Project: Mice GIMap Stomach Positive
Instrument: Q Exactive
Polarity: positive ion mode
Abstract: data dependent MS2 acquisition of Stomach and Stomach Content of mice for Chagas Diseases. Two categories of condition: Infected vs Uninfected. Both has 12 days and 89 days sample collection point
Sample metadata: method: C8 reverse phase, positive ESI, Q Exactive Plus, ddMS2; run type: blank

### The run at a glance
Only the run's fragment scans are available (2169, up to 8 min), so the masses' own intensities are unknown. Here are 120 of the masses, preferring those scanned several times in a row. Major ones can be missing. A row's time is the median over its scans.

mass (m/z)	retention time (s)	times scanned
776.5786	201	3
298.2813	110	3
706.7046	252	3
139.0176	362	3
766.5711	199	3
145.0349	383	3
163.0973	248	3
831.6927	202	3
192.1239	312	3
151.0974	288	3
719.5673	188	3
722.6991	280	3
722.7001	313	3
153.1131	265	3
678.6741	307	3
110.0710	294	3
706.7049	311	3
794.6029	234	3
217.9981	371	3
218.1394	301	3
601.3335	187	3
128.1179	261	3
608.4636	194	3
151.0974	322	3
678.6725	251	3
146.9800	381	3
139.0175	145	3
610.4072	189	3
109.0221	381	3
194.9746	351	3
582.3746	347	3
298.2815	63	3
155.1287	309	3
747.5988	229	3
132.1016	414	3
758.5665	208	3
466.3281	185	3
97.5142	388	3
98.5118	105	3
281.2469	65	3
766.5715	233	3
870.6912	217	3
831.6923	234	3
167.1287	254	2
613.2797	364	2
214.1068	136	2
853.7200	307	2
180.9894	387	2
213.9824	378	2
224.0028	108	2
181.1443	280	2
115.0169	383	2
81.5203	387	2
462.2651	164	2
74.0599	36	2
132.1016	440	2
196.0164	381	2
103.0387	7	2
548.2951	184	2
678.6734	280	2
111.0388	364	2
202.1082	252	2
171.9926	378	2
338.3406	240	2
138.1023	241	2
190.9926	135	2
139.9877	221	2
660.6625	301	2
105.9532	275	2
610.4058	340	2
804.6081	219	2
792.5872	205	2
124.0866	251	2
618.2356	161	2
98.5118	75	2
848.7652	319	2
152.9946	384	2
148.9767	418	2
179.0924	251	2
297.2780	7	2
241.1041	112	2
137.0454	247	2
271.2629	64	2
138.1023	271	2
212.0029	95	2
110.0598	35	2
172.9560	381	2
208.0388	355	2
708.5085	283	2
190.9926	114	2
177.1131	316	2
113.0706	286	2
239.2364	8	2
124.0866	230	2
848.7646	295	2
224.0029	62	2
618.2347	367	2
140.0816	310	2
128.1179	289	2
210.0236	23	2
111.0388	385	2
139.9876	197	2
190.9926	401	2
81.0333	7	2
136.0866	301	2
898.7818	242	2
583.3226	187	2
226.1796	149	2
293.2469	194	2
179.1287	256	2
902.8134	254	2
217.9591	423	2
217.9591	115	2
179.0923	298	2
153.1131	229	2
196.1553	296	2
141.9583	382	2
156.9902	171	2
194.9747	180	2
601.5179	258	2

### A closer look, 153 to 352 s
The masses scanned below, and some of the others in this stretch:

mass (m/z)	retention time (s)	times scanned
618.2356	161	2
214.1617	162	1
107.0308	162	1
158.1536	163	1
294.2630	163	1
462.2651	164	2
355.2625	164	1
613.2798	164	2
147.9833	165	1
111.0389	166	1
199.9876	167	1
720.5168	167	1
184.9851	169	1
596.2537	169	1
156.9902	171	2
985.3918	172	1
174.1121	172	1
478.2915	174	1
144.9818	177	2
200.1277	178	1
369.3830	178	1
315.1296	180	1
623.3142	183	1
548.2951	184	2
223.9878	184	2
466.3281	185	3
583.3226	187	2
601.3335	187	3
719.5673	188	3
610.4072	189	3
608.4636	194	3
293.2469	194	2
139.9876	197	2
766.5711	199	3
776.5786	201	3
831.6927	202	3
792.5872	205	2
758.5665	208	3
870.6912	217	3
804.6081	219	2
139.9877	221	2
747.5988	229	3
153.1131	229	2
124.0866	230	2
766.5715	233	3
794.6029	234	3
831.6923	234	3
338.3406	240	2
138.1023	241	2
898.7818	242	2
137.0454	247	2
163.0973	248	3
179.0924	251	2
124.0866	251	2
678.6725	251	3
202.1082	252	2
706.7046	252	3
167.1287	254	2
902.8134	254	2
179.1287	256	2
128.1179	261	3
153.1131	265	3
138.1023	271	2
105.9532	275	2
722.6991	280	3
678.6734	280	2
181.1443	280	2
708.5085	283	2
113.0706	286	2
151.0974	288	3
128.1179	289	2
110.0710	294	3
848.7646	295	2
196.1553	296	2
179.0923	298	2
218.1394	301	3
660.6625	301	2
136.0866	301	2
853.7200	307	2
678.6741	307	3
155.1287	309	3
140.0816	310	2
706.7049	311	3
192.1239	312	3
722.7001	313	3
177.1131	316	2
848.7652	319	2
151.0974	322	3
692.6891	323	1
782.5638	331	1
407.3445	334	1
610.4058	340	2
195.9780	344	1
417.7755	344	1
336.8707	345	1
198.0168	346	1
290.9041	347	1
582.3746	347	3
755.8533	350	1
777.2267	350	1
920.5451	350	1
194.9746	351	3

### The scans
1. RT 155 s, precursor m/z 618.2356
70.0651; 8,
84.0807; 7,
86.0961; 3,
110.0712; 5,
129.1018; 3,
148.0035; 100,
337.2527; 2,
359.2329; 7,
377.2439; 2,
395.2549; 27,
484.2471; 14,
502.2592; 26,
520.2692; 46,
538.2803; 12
Tentatively 3-Sulfocholyltaurine, CC(CCC(=O)NCCS(=O)(=O)O)C1CCC2C3C(O)CC4CC(OS(=O)(=O)O)CCC4(C)C3CC(O)C12C or a related isomer (C26H45NO10S2, [M+Na]+). (p = 0.51).
Peak assignments:
- 538.2803 C26H45NNaO7S+ (SO3 lost)
- 520.2692 C26H43NNaO6S+ (H2O4S lost)
- 502.2592 C25H42O8S+•
- 84.0807 C5H10N+
- 70.0651 C4H8N+
Candidates for C26H45NO10S2 [M+Na]+, with the chance of each:
- 3-Sulfocholyltaurine, CC(CCC(=O)NCCS(=O)(=O)O)C1CCC2C3C(O)CC4CC(OS(=O)(=O)O)CCC4(C)C3CC(O)C12C: 14%
- CC(CCC(=O)NCCS(=O)(=O)O)C1CCC2C3C(OS(=O)(=O)O)CC4CC(O)CCC4(C)C3CC(O)C12C: 9%
- CC(CCC(=O)NCCS(=O)(=O)O)C1CCC2C3C(OS(=O)(=O)O)C(O)C4CC(O)CCC4(C)C3CCC12C: 7%
- other: 70%

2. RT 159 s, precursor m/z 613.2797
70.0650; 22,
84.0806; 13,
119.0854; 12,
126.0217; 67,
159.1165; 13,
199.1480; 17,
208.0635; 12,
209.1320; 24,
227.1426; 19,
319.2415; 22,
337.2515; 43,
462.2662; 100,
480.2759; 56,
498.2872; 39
Appears at about the same time as scan 1, and the two masses fit one molecule, C26H45NO10S2, as [M+Na]+ there and [M+NH4]+ here. The ion is then C26H49N2O10S2+.
Peak assignments:
- 227.1426 C16H19O+
- 208.0635 C7H14NO4S+
- 199.1480 C15H19+
- 159.1165 C12H15+
- 126.0217 C2H8NO3S+
- 119.0854 C9H11+
- 84.0806 C5H10N+
- 70.0650 C4H8N+

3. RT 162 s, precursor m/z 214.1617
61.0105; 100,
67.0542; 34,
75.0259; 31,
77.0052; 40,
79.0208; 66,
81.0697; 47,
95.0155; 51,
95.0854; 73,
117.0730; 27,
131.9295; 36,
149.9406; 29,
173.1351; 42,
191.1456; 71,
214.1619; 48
Ion formula probably C12H24NS+. The call may need more than this one scan. (p = 0.67).
Peak assignments:
- 214.1619 C12H24NS+ precursor
- 173.1351 C10H21S+ (C2H3N lost)
- 117.0730 C6H13S+ (C6H11N lost)
- 95.0854 C7H11+ (C5H13NS lost)
- 81.0697 C6H9+ (C6H15NS lost)
- 75.0259 C3H7S+ (C9H17N lost)
- 67.0542 C5H7+ (C7H17NS lost)
- 61.0105 C2H5S+ (C10H19N lost)

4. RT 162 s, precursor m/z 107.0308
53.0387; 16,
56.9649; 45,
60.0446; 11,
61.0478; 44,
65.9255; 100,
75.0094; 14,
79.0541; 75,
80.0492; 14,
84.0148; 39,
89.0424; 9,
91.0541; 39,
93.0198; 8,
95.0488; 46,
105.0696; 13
Not annotated.

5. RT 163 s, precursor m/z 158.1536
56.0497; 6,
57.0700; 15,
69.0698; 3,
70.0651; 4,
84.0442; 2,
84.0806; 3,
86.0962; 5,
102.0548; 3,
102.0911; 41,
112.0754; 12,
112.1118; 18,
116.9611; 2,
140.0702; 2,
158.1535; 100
C9H20NO+; most likely C9H19NO as [M+H]+. No structure assigned. (p = 0.99).
Peak assignments:
- 158.1535 C9H20NO+ precursor
- 112.1118 C7H14N+ (C2H6O lost)
- 102.0911 C5H12NO+ (C4H8 lost)
- 86.0962 C5H12N+ (C4H8O lost)
- 84.0806 C5H10N+ (C4H10O lost)
- 70.0651 C4H8N+ (C5H12O lost)
- 69.0698 C5H9+ (C4H11NO lost)
- 57.0700 C4H9+ (C5H11NO lost)
- 56.0497 C3H6N+ (C6H14O lost)
Candidates for C9H19NO [M+H]+, with the chance of each:
- N,N-dibutylformamide, CCCCN(C=O)CCCC: 12%
- N-(2-methylpropyl)pentanamide, CCCCC(=O)NCC(C)C: 4%
- other: 84%

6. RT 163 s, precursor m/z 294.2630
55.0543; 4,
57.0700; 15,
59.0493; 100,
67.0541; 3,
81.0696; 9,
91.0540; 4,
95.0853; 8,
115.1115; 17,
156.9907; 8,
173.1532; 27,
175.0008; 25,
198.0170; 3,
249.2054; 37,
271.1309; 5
C15H36NO4+; most likely C15H32O4 as [M+NH4]+. No structure assigned. (p = 0.85).
Peak assignments:
- 249.2054 C13H29O4+ (C2H7N lost)
- 115.1115 C7H15O+
- 95.0853 C7H11+
- 81.0696 C6H9+
- 59.0493 C3H7O+
- 57.0700 C4H9+
Candidates for C15H32O4 [M+NH4]+, with the chance of each:
- 1-[2-[2-(2-ethoxypropoxy)propoxy]propoxy]butane, CCCCOCC(C)OCC(C)OCC(C)OCC: 18%
- other: 82%

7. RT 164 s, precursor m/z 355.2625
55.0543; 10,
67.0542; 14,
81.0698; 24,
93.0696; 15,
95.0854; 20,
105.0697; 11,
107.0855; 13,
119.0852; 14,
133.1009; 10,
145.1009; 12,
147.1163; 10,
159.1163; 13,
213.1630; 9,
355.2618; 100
Composition C24H35O2+; not identified further. (p = 1.00). Class: Steroids and steroid derivatives.
Peak assignments:
- 355.2618 C24H35O2+ precursor
- 213.1630 C16H21+ (C8H14O2 lost)
- 159.1163 C12H15+ (C12H20O2 lost)
- 147.1163 C11H15+
- 145.1009 C11H13+
- 133.1009 C10H13+
- 119.0852 C9H11+
- 107.0855 C8H11+
- 105.0697 C8H9+
- 95.0854 C7H11+
- 93.0696 C7H9+
- 81.0698 C6H9+
- 67.0542 C5H7+
- 55.0543 C4H7+
Candidates for C24H38O4 [M+H-2H2O]+, with the chance of each:
- Apocholic acid, CC(CCC(=O)O)C1CCC2=C3CCC4CC(O)CCC4(C)C3CC(O)C21C: 33%
- CC(CCC(=O)O)C1CCC2C3C(O)CC4CCC=CC4(C)C3CC(O)C12C: 11%
- other: 56%

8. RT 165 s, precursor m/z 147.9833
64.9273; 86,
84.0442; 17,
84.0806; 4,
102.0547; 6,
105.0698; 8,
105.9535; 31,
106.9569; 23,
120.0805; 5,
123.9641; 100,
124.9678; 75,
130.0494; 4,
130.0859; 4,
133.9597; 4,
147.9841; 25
Likely inorganic or metal-containing ion. (p = 0.80)

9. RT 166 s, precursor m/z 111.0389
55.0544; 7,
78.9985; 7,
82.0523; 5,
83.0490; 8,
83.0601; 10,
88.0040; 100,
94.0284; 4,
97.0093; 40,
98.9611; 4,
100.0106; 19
No annotation.

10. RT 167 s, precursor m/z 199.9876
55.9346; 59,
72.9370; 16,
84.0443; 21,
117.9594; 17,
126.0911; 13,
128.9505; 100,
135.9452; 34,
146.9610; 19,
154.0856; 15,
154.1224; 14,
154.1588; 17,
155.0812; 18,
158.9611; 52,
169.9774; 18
Likely inorganic or metal-containing ion. (p = 0.80)

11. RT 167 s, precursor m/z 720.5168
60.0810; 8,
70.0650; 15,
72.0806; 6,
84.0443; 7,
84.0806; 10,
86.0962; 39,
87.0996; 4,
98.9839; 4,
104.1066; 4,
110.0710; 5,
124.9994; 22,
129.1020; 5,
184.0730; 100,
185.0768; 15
Tentatively the lipid PC 30:1;O (C38H75NO9P, [M]+). (p = 0.84).
Peak assignments:
- 184.0730 C5H15NO4P+
- 124.9994 C2H6O4P+
- 86.0962 C5H12N+
- 84.0806 C5H10N+
- 84.0443 C4H6NO+
- 72.0806 C4H10N+
- 70.0650 C4H8N+
- 60.0810 C3H10N+

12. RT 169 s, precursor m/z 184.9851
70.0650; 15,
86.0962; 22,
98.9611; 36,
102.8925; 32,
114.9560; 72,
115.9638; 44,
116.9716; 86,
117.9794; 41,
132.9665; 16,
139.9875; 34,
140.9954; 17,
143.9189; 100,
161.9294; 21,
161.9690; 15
Likely inorganic or metal-containing ion. (p = 0.80)

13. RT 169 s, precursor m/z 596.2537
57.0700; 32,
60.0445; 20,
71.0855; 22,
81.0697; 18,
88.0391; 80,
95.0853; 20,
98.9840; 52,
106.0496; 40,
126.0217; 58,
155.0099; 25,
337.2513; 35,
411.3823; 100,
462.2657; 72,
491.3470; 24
Ion formula probably C26H46NO10S2+. (p = 0.82). Class: Steroids and steroid derivatives.
Peak assignments:
- 337.2513 C24H33O+
- 126.0217 C2H8NO3S+
- 106.0496 C3H8NO3+
- 95.0853 C7H11+
- 88.0391 C3H6NO2+
- 81.0697 C6H9+
- 71.0855 C5H11+
- 60.0445 C2H6NO+
- 57.0700 C4H9+

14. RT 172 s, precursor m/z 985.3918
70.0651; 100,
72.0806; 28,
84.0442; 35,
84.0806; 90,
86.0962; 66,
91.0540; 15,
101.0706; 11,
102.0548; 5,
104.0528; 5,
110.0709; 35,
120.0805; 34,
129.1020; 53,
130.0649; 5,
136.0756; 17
Small ions: 136.0756 C8H10NO+, 129.1020 C6H13N2O+, 120.0805 C8H10N+, 110.0709 C5H8N3+, 101.0706 C4H9N2O+, 91.0540 C7H7+, 86.0962 C5H12N+, 84.0806 C5H10N+, 84.0442 C4H6NO+, 72.0806 C4H10N+, 70.0651 C4H8N+. Possible markers: 136.0756 (tyrosine immonium), 120.0805 (phenylalanine immonium), 110.0709 (histidine immonium).

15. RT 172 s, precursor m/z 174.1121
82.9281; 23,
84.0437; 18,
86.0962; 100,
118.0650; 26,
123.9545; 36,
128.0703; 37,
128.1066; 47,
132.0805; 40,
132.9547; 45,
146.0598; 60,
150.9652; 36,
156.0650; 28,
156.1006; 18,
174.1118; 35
C8H16NO3+; most likely C8H15NO3 as [M+H]+. No structure assigned.

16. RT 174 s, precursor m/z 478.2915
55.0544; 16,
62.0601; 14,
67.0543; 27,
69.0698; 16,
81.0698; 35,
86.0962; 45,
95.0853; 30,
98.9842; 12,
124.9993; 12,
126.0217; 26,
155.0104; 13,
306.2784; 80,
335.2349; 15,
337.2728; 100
Ion formula probably C23H45NO7P+. (p = 0.77).
Peak assignments:
- 337.2728 C21H37O3+ (C2H8NO4P lost)
- 335.2349 C17H36O4P+ (C6H9NO3 lost)
- 306.2784 C20H36NO+ (C3H9O6P lost)
- 155.0104 C3H8O5P+
- 124.9993 C2H6O4P+
- 98.9842 H4O4P+
- 95.0853 C7H11+
- 86.0962 C5H12N+
- 81.0698 C6H9+
- 69.0698 C5H9+
- 67.0543 C5H7+
- 62.0601 C2H8NO+
- 55.0544 C4H7+

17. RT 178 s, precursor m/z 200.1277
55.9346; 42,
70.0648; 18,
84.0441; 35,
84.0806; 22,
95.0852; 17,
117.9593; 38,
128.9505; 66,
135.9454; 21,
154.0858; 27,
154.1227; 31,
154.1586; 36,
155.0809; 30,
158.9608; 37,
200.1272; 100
Ion formula probably C10H18NO3+. The call may need more than this one scan.

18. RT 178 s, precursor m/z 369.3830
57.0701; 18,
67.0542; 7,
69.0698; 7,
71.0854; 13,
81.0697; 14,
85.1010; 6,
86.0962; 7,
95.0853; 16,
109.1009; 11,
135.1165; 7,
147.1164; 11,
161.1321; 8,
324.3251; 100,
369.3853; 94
[M+H]+ of C23H48N2O; probably Stearamidopropyl dimethylamine, CCCCCCCCCCCCCCCCCC(=O)NCCCN(C)C or a near isomer. (p = 0.70). Class: Fatty Acyls.
Peak assignments:
- 369.3853 C23H49N2O+ precursor
- 324.3251 C21H42NO+ (C2H7N lost)
- 161.1321 C12H17+
- 147.1164 C11H15+
- 135.1165 C10H15+
- 109.1009 C8H13+
- 95.0853 C7H11+
- 86.0962 C5H12N+
- 85.1010 C6H13+
- 81.0697 C6H9+
- 71.0854 C5H11+
- 69.0698 C5H9+
- 67.0542 C5H7+
- 57.0701 C4H9+

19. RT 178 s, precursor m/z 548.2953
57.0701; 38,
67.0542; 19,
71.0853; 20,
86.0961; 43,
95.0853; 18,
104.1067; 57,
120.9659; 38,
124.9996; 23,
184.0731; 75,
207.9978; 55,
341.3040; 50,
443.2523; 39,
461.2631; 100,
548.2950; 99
Likely the lipid LPS 18:0 (C24H48NO9P, [M+Na]+). (p = 0.83).
Peak assignments:
- 548.2950 C24H48NNaO9P+ precursor
- 461.2631 C21H43NaO7P+ (C3H5NO2 lost)
- 443.2523 C21H41NaO6P+ (C3H7NO3 lost)
- 341.3040 C21H41O3+
- 207.9978 C3H8NNaO6P+
- 104.1067 C5H14NO+
- 95.0853 C7H11+
- 86.0961 C5H12N+
- 71.0853 C5H11+
- 67.0542 C5H7+
- 57.0701 C4H9+

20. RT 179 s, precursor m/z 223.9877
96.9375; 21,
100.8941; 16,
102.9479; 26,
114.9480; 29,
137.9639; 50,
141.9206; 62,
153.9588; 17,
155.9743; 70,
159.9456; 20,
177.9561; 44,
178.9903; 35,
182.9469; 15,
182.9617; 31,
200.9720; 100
Likely inorganic or metal-containing ion. (p = 0.80)

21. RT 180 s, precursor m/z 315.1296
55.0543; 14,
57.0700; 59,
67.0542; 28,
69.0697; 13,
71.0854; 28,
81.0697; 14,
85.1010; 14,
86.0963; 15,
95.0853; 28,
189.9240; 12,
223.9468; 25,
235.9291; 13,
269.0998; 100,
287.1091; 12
Small ions: 95.0853 C7H11+, 86.0963 C5H12N+, 85.1010 C6H13+, 81.0697 C6H9+, 71.0854 C5H11+, 69.0697 C5H9+, 67.0542 C5H7+, 57.0700 C4H9+, 55.0543 C4H7+.

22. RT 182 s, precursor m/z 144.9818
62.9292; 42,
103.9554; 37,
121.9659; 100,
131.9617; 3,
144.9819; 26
Likely inorganic or metal-containing ion. (p = 0.80)

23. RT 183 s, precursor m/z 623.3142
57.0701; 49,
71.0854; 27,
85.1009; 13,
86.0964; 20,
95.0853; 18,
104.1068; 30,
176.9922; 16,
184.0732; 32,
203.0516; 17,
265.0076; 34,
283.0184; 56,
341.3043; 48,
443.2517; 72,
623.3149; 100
Neutral losses: C6H12O6 to 443.2517. Small ions: 104.1068 C5H14NO+, 95.0853 C7H11+, 86.0964 C5H12N+, 85.1009 C6H13+, 71.0854 C5H11+, 57.0701 C4H9+. Possible markers: 104.1068 (choline).

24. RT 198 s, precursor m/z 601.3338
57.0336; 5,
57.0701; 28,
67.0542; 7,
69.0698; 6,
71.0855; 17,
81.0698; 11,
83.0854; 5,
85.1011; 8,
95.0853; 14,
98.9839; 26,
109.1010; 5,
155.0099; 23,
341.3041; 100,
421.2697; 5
Lipid LPI 18:0 (C27H53O12P, [M+H]+); chains and positions are not fixed. (p = 0.96).
Peak assignments:
- 421.2697 C21H42O6P+ (C6H12O6 lost)
- 341.3041 C21H41O3+
- 155.0099 C3H8O5P+
- 109.1010 C8H13+
- 98.9839 H4O4P+
- 95.0853 C7H11+
- 85.1011 C6H13+
- 83.0854 C6H11+
- 81.0698 C6H9+
- 71.0855 C5H11+
- 69.0698 C5H9+
- 67.0542 C5H7+
- 57.0701 C4H9+
- 57.0336 C3H5O+

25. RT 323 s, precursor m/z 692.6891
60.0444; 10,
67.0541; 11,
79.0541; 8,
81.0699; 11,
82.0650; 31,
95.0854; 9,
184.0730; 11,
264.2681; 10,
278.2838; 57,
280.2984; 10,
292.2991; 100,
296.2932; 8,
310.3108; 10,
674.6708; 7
Tentatively the lipid Cer 45:1;O2 (C45H89NO3, [M+H]+). (p = 0.55).
Peak assignments:
- 310.3108 C20H40NO+
- 296.2932 C19H38NO+
- 292.2991 C20H38N+
- 280.2984 C19H38N+
- 278.2838 C19H36N+
- 264.2681 C18H34N+
- 95.0854 C7H11+
- 82.0650 C5H8N+
- 81.0699 C6H9+
- 79.0541 C6H7+
- 67.0541 C5H7+
- 60.0444 C2H6NO+

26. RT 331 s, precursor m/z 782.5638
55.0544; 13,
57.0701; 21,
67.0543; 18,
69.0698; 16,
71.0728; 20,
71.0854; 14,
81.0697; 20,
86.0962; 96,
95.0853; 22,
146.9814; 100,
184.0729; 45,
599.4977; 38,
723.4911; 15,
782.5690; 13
C42H82NNaO8P+; most likely C42H82NO8P as [M+Na]+. No structure assigned. (p = 0.72). Class: Glycerophospholipids.
Peak assignments:
- 782.5690 C42H82NNaO8P+ precursor
- 723.4911 C39H73NaO8P+ (C3H9N lost)
- 599.4977 C37H68NaO4+ (C5H14NO4P lost)
- 146.9814 C2H5NaO4P+
- 95.0853 C7H11+
- 86.0962 C5H12N+
- 81.0697 C6H9+
- 71.0854 C5H11+
- 69.0698 C5H9+
- 67.0543 C5H7+
- 57.0701 C4H9+
- 55.0544 C4H7+

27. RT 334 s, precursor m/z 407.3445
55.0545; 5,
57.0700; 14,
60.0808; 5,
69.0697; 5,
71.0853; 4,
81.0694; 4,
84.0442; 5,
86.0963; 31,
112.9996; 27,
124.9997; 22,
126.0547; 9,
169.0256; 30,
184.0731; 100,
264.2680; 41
Small ions: 126.0547 C6H8NO2+, 86.0963 C5H12N+, 84.0442 C4H6NO+, 69.0697 C5H9+, 57.0700 C4H9+.

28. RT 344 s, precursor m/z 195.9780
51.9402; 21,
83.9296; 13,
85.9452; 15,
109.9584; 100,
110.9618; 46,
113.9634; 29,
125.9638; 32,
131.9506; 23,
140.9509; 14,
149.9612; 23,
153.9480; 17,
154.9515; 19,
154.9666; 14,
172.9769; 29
Likely inorganic or metal-containing ion. (p = 0.65)

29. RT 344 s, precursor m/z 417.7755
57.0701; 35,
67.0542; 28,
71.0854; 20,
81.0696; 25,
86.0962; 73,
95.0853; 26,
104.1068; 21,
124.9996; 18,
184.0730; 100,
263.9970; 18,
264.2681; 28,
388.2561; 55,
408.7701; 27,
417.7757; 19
Small ions: 104.1068 C5H14NO+, 95.0853 C7H11+, 86.0962 C5H12N+, 81.0696 C6H9+, 71.0854 C5H11+, 67.0542 C5H7+, 57.0701 C4H9+. Possible markers: 104.1068 (choline).

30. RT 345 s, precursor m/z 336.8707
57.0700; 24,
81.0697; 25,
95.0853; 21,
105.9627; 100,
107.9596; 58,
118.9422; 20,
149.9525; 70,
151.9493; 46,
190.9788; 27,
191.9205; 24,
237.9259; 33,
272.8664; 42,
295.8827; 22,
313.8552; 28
Likely inorganic or metal-containing ion. (p = 0.65)

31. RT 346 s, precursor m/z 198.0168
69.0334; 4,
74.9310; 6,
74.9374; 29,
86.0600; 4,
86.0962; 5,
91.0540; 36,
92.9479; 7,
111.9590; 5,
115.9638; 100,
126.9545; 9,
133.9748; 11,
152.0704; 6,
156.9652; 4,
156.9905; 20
Likely inorganic or metal-containing ion. This scan alone may not settle the call. (p = 0.78)

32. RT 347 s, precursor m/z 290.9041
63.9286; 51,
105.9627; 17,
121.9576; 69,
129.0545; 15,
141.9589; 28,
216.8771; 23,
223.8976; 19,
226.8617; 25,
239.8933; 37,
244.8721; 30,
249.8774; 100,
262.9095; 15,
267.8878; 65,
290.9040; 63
Likely inorganic or metal-containing ion. (p = 0.80)

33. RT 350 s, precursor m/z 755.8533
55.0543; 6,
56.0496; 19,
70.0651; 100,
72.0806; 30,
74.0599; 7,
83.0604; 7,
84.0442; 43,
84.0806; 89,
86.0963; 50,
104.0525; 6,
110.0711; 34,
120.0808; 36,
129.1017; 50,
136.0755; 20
Small ions: 136.0755 C8H10NO+, 129.1017 C6H13N2O+, 120.0808 C8H10N+, 110.0711 C5H8N3+, 86.0963 C5H12N+, 84.0806 C5H10N+, 84.0442 C4H6NO+, 83.0604 C4H7N2+, 74.0599 C3H8NO+, 72.0806 C4H10N+, 70.0651 C4H8N+, 56.0496 C3H6N+, 55.0543 C4H7+. Possible markers: 136.0755 (tyrosine immonium), 120.0808 (phenylalanine immonium), 110.0711 (histidine immonium).

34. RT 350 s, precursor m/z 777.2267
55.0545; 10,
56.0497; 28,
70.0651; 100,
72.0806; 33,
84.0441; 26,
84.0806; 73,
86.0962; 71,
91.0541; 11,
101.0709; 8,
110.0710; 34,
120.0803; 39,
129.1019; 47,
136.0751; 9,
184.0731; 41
Small ions: 136.0751 C8H10NO+, 129.1019 C6H13N2O+, 120.0803 C8H10N+, 110.0710 C5H8N3+, 101.0709 C4H9N2O+, 91.0541 C7H7+, 86.0962 C5H12N+, 84.0806 C5H10N+, 84.0441 C4H6NO+, 72.0806 C4H10N+, 70.0651 C4H8N+, 56.0497 C3H6N+, 55.0545 C4H7+. Possible markers: 120.0803 (phenylalanine immonium), 110.0710 (histidine immonium), 84.0806 (lysine or pipecolate immonium).

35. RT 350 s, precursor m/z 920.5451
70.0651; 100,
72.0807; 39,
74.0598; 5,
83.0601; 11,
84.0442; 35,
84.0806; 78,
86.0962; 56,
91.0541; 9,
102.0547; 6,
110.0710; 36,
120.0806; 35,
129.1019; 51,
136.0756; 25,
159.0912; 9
Small ions: 159.0912 C10H11N2+, 136.0756 C8H10NO+, 129.1019 C6H13N2O+, 120.0806 C8H10N+, 110.0710 C5H8N3+, 102.0547 C4H8NO2+, 91.0541 C7H7+, 86.0962 C5H12N+, 84.0806 C5H10N+, 84.0442 C4H6NO+, 83.0601 C4H7N2+, 74.0598 C3H8NO+, 72.0807 C4H10N+, 70.0651 C4H8N+. Possible markers: 136.0756 (tyrosine immonium), 120.0806 (phenylalanine immonium), 110.0710 (histidine immonium).

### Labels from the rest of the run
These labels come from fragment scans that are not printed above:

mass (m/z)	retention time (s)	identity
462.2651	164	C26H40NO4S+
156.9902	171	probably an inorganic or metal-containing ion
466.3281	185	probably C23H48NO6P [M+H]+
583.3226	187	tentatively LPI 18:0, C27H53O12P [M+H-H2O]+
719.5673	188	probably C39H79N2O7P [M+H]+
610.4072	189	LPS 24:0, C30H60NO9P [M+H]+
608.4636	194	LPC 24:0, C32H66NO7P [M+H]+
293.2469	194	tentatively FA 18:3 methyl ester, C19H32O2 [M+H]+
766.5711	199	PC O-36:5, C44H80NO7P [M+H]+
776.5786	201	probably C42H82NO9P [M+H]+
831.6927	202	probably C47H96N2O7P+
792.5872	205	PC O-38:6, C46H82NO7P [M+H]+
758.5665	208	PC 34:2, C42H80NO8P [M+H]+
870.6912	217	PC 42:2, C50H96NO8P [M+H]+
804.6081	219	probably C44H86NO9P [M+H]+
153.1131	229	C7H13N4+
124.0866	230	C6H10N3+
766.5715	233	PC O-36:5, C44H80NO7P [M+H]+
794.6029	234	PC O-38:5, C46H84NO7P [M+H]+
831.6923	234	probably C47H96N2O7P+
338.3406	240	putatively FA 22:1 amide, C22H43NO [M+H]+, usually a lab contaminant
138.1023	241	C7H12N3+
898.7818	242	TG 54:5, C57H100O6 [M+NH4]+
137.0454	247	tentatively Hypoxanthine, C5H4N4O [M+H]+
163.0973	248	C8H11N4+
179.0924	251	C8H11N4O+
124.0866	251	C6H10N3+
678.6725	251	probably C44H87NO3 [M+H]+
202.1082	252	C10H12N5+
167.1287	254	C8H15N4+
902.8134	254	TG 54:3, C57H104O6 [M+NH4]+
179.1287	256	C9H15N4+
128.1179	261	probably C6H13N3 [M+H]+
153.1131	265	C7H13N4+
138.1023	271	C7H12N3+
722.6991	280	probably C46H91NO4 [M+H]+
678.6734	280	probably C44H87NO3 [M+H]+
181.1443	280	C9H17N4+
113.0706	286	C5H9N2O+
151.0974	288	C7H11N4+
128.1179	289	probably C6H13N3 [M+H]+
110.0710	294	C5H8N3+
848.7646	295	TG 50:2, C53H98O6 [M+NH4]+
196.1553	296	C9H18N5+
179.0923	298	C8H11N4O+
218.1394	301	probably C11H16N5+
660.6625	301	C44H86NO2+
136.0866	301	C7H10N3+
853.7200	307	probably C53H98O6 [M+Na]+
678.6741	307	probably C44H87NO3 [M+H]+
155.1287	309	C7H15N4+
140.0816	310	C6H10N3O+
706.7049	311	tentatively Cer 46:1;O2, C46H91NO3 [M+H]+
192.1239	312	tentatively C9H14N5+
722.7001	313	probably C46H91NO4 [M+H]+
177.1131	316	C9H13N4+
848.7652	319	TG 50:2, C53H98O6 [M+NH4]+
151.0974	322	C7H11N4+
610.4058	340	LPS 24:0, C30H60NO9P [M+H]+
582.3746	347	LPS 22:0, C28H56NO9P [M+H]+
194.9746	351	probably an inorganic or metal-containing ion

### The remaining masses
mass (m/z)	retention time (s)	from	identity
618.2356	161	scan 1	tentatively 3-Sulfocholyltaurine or an isomer, C26H45NO10S2 [M+Na]+
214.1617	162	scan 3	tentatively C12H24NS+
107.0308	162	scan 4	unlabelled
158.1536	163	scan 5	probably C9H19NO [M+H]+
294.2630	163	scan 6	probably C15H32O4 [M+NH4]+
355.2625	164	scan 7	C24H35O2+
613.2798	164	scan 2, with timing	probably [M+NH4]+ of the molecule that gives 618.2356 (tentatively 3-Sulfocholyltaurine or an isomer)
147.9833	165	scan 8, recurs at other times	probably an inorganic or metal-containing ion (perhaps background, or a peak's tail)
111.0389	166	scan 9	unlabelled
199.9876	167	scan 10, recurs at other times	probably an inorganic or metal-containing ion (perhaps background, or a peak's tail)
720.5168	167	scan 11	tentatively PC 30:1;O, C38H75NO9P [M]+
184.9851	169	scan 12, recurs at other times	probably an inorganic or metal-containing ion (perhaps background, or a peak's tail)
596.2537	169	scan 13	tentatively C26H46NO10S2+
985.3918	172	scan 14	unlabelled
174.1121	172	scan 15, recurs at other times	probably C8H15NO3 [M+H]+ (perhaps background, or a peak's tail)
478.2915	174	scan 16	tentatively C23H45NO7P+
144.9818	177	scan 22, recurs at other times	probably an inorganic or metal-containing ion (perhaps background, or a peak's tail)
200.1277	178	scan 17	tentatively C10H18NO3+
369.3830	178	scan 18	likely Stearamidopropyl dimethylamine or an isomer, C23H48N2O [M+H]+, usually a lab contaminant
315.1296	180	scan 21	unlabelled
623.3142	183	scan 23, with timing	probably [M+Na]+ of the molecule that gives 601.3335 (LPI 18:0)
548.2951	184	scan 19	likely LPS 18:0, C24H48NO9P [M+Na]+
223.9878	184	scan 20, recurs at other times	probably an inorganic or metal-containing ion (perhaps background, or a peak's tail)
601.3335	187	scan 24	LPI 18:0, C27H53O12P [M+H]+
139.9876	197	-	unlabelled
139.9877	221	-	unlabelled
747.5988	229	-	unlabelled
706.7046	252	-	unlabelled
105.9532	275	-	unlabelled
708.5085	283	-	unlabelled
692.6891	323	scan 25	tentatively Cer 45:1;O2, C45H89NO3 [M+H]+
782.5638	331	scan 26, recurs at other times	probably C42H82NO8P [M+Na]+ (perhaps background, or a peak's tail)
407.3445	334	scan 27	unlabelled
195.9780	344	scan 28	probably an inorganic or metal-containing ion
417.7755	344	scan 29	unlabelled
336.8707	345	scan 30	probably an inorganic or metal-containing ion
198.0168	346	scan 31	probably an inorganic or metal-containing ion
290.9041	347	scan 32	probably an inorganic or metal-containing ion
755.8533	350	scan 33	unlabelled
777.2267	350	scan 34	unlabelled
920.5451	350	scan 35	unlabelled

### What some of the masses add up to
- At 161 s, 2 masses probably come from one molecule, tentatively 3-Sulfocholyltaurine or an isomer (C26H45NO10S2): 618.2356 [M+Na]+ and 613.2798 [M+NH4]+.
- At 187 s, 2 masses probably come from one molecule, LPI 18:0 (C27H53O12P): 601.3335 [M+H]+ and 623.3142 [M+Na]+.